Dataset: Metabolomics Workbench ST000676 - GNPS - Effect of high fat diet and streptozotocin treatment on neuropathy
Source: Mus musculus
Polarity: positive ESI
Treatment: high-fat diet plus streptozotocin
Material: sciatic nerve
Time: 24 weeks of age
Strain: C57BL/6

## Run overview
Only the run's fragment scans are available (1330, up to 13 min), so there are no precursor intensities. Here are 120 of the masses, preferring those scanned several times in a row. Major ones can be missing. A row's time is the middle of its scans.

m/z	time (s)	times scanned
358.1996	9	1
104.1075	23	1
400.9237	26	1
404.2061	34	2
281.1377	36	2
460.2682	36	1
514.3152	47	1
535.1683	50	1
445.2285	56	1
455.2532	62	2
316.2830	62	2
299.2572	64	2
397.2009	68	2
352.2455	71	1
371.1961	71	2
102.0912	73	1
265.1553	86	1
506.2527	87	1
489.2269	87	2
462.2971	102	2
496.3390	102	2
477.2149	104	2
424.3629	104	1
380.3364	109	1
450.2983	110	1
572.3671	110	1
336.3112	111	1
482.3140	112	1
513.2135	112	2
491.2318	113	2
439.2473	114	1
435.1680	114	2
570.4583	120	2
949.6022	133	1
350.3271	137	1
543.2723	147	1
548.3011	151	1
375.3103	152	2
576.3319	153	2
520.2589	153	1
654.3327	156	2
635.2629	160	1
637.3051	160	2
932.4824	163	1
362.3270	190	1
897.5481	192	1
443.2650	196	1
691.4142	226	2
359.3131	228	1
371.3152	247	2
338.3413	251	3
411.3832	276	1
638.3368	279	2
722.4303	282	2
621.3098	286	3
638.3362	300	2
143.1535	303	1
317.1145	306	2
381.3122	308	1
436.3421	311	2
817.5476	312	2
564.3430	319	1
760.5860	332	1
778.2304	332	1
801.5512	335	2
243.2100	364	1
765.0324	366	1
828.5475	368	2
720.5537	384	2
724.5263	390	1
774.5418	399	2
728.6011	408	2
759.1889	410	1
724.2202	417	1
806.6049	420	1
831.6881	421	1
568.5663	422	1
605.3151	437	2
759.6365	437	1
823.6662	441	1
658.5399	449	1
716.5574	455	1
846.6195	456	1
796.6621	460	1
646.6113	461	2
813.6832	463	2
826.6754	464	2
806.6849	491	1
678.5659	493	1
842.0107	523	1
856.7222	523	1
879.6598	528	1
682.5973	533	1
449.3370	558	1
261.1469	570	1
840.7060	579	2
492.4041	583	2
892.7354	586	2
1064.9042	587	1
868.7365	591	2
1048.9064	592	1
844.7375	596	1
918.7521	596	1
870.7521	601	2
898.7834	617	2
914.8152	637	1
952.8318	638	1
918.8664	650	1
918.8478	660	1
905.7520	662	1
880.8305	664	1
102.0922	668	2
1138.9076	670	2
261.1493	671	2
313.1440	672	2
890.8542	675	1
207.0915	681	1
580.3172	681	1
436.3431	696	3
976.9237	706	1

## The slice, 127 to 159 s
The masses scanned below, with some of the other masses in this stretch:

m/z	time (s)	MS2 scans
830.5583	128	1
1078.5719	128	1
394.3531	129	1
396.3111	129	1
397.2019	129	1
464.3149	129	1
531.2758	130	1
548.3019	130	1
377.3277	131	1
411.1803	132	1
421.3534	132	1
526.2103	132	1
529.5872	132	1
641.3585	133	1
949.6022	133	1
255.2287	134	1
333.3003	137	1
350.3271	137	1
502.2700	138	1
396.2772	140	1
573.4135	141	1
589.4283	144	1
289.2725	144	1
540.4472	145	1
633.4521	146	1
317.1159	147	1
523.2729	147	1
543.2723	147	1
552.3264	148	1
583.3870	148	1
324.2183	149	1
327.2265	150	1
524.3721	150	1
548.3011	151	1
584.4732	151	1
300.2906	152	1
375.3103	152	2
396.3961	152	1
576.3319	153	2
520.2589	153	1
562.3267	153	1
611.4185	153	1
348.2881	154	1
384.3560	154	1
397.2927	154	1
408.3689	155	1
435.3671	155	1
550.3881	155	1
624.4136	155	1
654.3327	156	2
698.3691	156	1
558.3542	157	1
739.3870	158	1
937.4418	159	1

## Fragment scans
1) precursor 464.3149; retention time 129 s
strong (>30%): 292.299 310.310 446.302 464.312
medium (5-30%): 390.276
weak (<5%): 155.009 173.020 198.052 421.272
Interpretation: Lipid LPE O-18:2 (C23H46NO6P, [M+H]+); chains and positions are not fixed. Confidence 0.94.

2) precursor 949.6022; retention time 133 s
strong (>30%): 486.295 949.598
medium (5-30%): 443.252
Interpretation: Appears at about the same time as scan 1, and together they fit one molecule, C23H46NO6P, as [M+H]+ there and [2M+Na]+ here. So this ion is probably C46H92N2NaO12P2+.

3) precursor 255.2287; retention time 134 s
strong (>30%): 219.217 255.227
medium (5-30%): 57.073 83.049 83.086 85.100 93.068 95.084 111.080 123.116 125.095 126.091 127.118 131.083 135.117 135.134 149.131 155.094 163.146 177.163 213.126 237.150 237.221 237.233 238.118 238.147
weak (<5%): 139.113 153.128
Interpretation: Formula: undetermined. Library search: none.

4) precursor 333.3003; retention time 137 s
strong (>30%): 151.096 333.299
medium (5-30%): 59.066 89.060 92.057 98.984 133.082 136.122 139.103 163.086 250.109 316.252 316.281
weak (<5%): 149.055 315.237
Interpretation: Ion C19H41O4+, likely [M+H]+ of C19H40O4; structure open. This scan alone may not settle the call. Confidence 0.91.
Structure candidates for C19H40O4 [M+H]+, most likely first: 2-[2-(2-tridecoxyethoxy)ethoxy]ethanol, CCCCCCCCCCCCCOCCOCCOCCO: 0.43; 2-[2-[2-(11-methyldodecoxy)ethoxy]ethoxy]ethanol, CC(C)CCCCCCCCCCOCCOCCOCCO: 0.03; 2-[2-(2-tridecan-2-yloxyethoxy)ethoxy]ethanol, CCCCCCCCCCCC(C)OCCOCCOCCO: 0.03; not listed: 0.51

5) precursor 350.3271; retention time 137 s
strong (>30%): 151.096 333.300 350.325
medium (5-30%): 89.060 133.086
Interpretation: Comes out with scan 4, and the two masses fit one molecule, C19H40O4, as [M+H]+ there and [M+NH4]+ here. Mass differences fit NH3 to 333.300. [M+NH4]+ of C19H40O4; a weak lead is 2-[2-(2-tridecoxyethoxy)ethoxy]ethanol, CCCCCCCCCCCCCOCCOCCOCCO or something close to it. Confidence 0.51. Class: Organooxygen compounds.

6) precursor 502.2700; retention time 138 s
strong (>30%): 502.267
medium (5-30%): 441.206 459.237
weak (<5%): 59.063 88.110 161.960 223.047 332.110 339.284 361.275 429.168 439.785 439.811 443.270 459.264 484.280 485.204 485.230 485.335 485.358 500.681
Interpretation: Formula candidates: C30H36N3O4+, score 0.19. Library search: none.

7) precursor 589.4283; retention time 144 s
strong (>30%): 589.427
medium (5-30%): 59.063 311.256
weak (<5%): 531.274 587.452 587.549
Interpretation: The ion is C30H62NaO9+. Another ion of the same compound would help confirm this.

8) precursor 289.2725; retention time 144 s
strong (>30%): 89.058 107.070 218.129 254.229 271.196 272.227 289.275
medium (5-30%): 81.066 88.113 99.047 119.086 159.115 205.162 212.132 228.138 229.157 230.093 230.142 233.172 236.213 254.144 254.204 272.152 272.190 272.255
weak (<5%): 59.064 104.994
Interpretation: Small ions: 107.070 C4H11O3+. Formula: undetermined. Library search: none.

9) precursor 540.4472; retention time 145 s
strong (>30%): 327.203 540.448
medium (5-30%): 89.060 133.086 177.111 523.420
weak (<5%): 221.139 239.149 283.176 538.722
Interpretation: Mass differences fit NH3 to 523.420. Ion C28H62NO8+, likely [M+NH4]+ of C28H58O8; structure open. Confidence 0.87.
Structure candidates for C28H58O8 [M+NH4]+, most likely first: CCCCCCCCCCCCCCOCCOCCOCCOCCOCCOCCOCCO: 0.26; CCCCCCCCCCCCC(C)OCCOCCOCCOCCOCCOCCOCCO (in silico): 0.06; not listed: 0.68

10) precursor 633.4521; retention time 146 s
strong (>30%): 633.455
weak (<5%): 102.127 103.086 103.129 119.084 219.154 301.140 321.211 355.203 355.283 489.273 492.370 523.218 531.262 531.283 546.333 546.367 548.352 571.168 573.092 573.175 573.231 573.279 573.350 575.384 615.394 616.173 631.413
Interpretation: Ion formula probably C32H66NaO10+. Another ion of the same compound would help confirm this.

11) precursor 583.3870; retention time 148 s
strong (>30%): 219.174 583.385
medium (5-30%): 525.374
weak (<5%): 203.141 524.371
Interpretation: Ion formula probably C33H51N4O5+. Confidence 0.57.
Structure candidates for C33H47N3O5 [M+NH4]+, most likely first: CC(C)(C)c1cc(Cn2c(=O)[nH]c(=O)n(Cc3cc(C(C)(C)C)c(O)c(C(C)(C)C)c3)c2=O)cc(C(C)(C)C)c1O: 0.46; not listed: 0.54

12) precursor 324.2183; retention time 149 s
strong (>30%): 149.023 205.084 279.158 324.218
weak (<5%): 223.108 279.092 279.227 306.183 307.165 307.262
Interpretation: The ion is C18H30NO4+. This scan alone may not settle the call. Confidence 0.93.

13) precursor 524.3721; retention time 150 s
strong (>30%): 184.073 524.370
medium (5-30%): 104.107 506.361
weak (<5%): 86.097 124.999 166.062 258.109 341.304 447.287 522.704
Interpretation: Lipid: LPC 18:0 (C26H54NO7P, [M+H]+).

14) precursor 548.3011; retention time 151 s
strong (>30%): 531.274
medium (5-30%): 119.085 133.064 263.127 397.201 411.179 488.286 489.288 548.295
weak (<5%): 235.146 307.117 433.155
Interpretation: Mass differences fit NH3 to 531.274. Ion C33H42NO6+, likely [M+NH4]+ of C33H38O6; structure open. Confidence 0.89.

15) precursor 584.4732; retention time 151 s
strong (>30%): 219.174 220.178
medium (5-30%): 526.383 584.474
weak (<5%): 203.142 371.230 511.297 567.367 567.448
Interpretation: [M+NH4]+ of C30H62O9; a weak lead is CCCCCCCCCCCCCCOCCOCCOCCOCCOCCOCCOCCOCCO or something close to it. This scan alone may not settle the call. Confidence 0.62.

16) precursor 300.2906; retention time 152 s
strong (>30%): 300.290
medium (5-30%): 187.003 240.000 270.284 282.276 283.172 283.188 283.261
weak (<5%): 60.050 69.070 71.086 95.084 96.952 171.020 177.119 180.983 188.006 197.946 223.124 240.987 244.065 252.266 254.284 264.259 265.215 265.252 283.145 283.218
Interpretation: Ion formula probably C18H38NO2+.

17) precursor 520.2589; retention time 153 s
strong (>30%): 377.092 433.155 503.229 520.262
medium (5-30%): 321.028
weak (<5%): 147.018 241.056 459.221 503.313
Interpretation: Formula candidates: C29H38F3NO2P+, score 0.14. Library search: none.

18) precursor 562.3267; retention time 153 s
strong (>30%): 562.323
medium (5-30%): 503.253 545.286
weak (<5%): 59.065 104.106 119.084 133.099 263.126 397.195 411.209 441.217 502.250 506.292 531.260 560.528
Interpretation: Elutes with scan 13, and together they fit one molecule, C26H54NO7P, as [M+H]+ there and [M+K]+ here. That would make the ion C26H54KNO7P+.

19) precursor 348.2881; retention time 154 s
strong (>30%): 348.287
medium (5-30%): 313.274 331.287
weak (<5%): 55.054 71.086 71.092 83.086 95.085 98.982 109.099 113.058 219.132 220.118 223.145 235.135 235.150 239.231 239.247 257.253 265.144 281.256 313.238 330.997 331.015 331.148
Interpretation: Ion formula probably C20H39NNaO2+. Another ion of the same compound would help confirm this.

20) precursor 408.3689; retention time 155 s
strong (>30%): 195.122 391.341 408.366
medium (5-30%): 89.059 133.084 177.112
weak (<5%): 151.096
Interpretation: Mass differences fit NH3 to 391.341. [M+NH4]+ of C22H46O5; a weak lead is 2-[2-[2-(2-tetradecoxyethoxy)ethoxy]ethoxy]ethanol, CCCCCCCCCCCCCCOCCOCCOCCOCCO or something close to it. Confidence 0.51.

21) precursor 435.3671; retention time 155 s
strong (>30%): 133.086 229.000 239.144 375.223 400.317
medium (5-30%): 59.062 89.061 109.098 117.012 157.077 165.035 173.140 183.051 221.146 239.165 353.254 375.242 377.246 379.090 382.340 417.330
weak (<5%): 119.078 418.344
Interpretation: Ion formula probably C24H51O6+.

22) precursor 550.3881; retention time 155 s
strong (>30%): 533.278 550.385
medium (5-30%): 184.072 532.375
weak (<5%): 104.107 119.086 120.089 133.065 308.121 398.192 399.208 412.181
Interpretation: The ion is C28H57NO7P+.

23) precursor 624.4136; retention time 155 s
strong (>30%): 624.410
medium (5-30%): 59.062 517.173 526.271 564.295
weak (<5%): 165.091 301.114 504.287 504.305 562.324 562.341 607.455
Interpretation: Ion formula probably C31H61NO9P+. What was isolated is the M+2 isotope of that ion.

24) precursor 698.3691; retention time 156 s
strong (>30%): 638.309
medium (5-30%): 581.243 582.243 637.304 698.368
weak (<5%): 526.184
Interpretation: Formula candidates: C42H52NO8+, score 0.20. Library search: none.

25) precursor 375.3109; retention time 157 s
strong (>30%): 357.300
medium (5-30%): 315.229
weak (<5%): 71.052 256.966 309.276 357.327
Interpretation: Mass differences fit H2O to 357.300. Ion formula probably C21H43O5+. Another ion of the same compound would help confirm this. Confidence 0.52.

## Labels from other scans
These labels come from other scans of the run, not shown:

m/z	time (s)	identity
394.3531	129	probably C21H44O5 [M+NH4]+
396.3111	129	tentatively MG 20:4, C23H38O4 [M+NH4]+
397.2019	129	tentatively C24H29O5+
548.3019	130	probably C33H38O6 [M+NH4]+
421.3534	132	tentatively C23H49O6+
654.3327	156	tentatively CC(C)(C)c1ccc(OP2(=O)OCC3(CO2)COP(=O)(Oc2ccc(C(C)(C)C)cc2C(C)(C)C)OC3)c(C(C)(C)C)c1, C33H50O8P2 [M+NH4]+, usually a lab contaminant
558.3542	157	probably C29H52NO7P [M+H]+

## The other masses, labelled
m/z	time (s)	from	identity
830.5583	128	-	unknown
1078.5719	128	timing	probably [2M+NH4]+ of the molecule that gives 548.3019 (C33H38O6)
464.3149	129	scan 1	LPE O-18:2, C23H46NO6P [M+H]+
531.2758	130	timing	probably [M+H]+ of the molecule that gives 548.3019 (C33H38O6)
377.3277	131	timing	probably [M+H]+ of the molecule that gives 394.3531 (C21H44O5)
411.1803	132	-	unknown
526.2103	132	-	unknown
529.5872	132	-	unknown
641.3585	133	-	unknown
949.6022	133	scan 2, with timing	probably [2M+Na]+ of the molecule that gives 464.3149 (LPE O-18:2)
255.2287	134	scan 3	unknown
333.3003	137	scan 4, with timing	probably [M+H]+ of the molecule that gives 350.3271 (tentatively 2-[2-(2-tridecoxyethoxy)ethoxy]ethanol or an isomer), usually a lab contaminant
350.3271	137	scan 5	tentatively 2-[2-(2-tridecoxyethoxy)ethoxy]ethanol or an isomer, C19H40O4 [M+NH4]+, usually a lab contaminant
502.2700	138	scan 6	unknown
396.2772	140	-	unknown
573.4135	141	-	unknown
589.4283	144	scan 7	probably C30H62NaO9+
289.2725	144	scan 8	unknown
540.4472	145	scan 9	probably C28H58O8 [M+NH4]+, in a PEG-type series, so probably a contaminant
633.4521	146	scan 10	tentatively C32H66NaO10+
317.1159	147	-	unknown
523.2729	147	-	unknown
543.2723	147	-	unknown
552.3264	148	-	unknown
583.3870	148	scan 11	tentatively C33H51N4O5+
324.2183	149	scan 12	probably C18H30NO4+
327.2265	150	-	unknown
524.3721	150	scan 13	LPC 18:0, C26H54NO7P [M+H]+
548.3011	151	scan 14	probably C33H38O6 [M+NH4]+
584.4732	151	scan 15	tentatively CCCCCCCCCCCCCCOCCOCCOCCOCCOCCOCCOCCOCCO or an isomer, C30H62O9 [M+NH4]+, usually a lab contaminant
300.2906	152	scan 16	tentatively C18H38NO2+
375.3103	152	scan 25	tentatively C21H43O5+
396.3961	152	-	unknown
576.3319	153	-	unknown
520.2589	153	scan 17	unknown
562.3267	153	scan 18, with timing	probably [M+K]+ of the molecule that gives 524.3721 (LPC 18:0)
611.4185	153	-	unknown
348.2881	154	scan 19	tentatively C20H39NNaO2+
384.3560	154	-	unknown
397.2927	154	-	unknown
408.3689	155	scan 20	tentatively 2-[2-[2-(2-tetradecoxyethoxy)ethoxy]ethoxy]ethanol or an isomer, C22H46O5 [M+NH4]+, usually a lab contaminant
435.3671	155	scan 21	tentatively C24H51O6+
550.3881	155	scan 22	probably C28H57NO7P+
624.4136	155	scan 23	perhaps an isotope peak of C31H61NO9P+
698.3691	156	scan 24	unknown
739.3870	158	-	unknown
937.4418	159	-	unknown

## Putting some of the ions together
- At 129 s, 2 masses probably come from one molecule, C21H44O5: 394.3531 [M+NH4]+ and 377.3277 [M+H]+.
- At 129 s, 2 masses probably come from one molecule, LPE O-18:2 (C23H46NO6P): 464.3149 [M+H]+ and 949.6022 [2M+Na]+.
- At 130 s, 3 masses probably come from one molecule, C33H38O6: 548.3019 [M+NH4]+, 531.2758 [M+H]+ and 1078.5719 [2M+NH4]+.
- At 137 s, 2 masses probably come from one molecule, tentatively 2-[2-(2-tridecoxyethoxy)ethoxy]ethanol or an isomer (C19H40O4), usually a lab contaminant: 350.3271 [M+NH4]+ and 333.3003 [M+H]+.
- At 150 s, 2 masses probably come from one molecule, LPC 18:0 (C26H54NO7P): 524.3721 [M+H]+ and 562.3267 [M+K]+.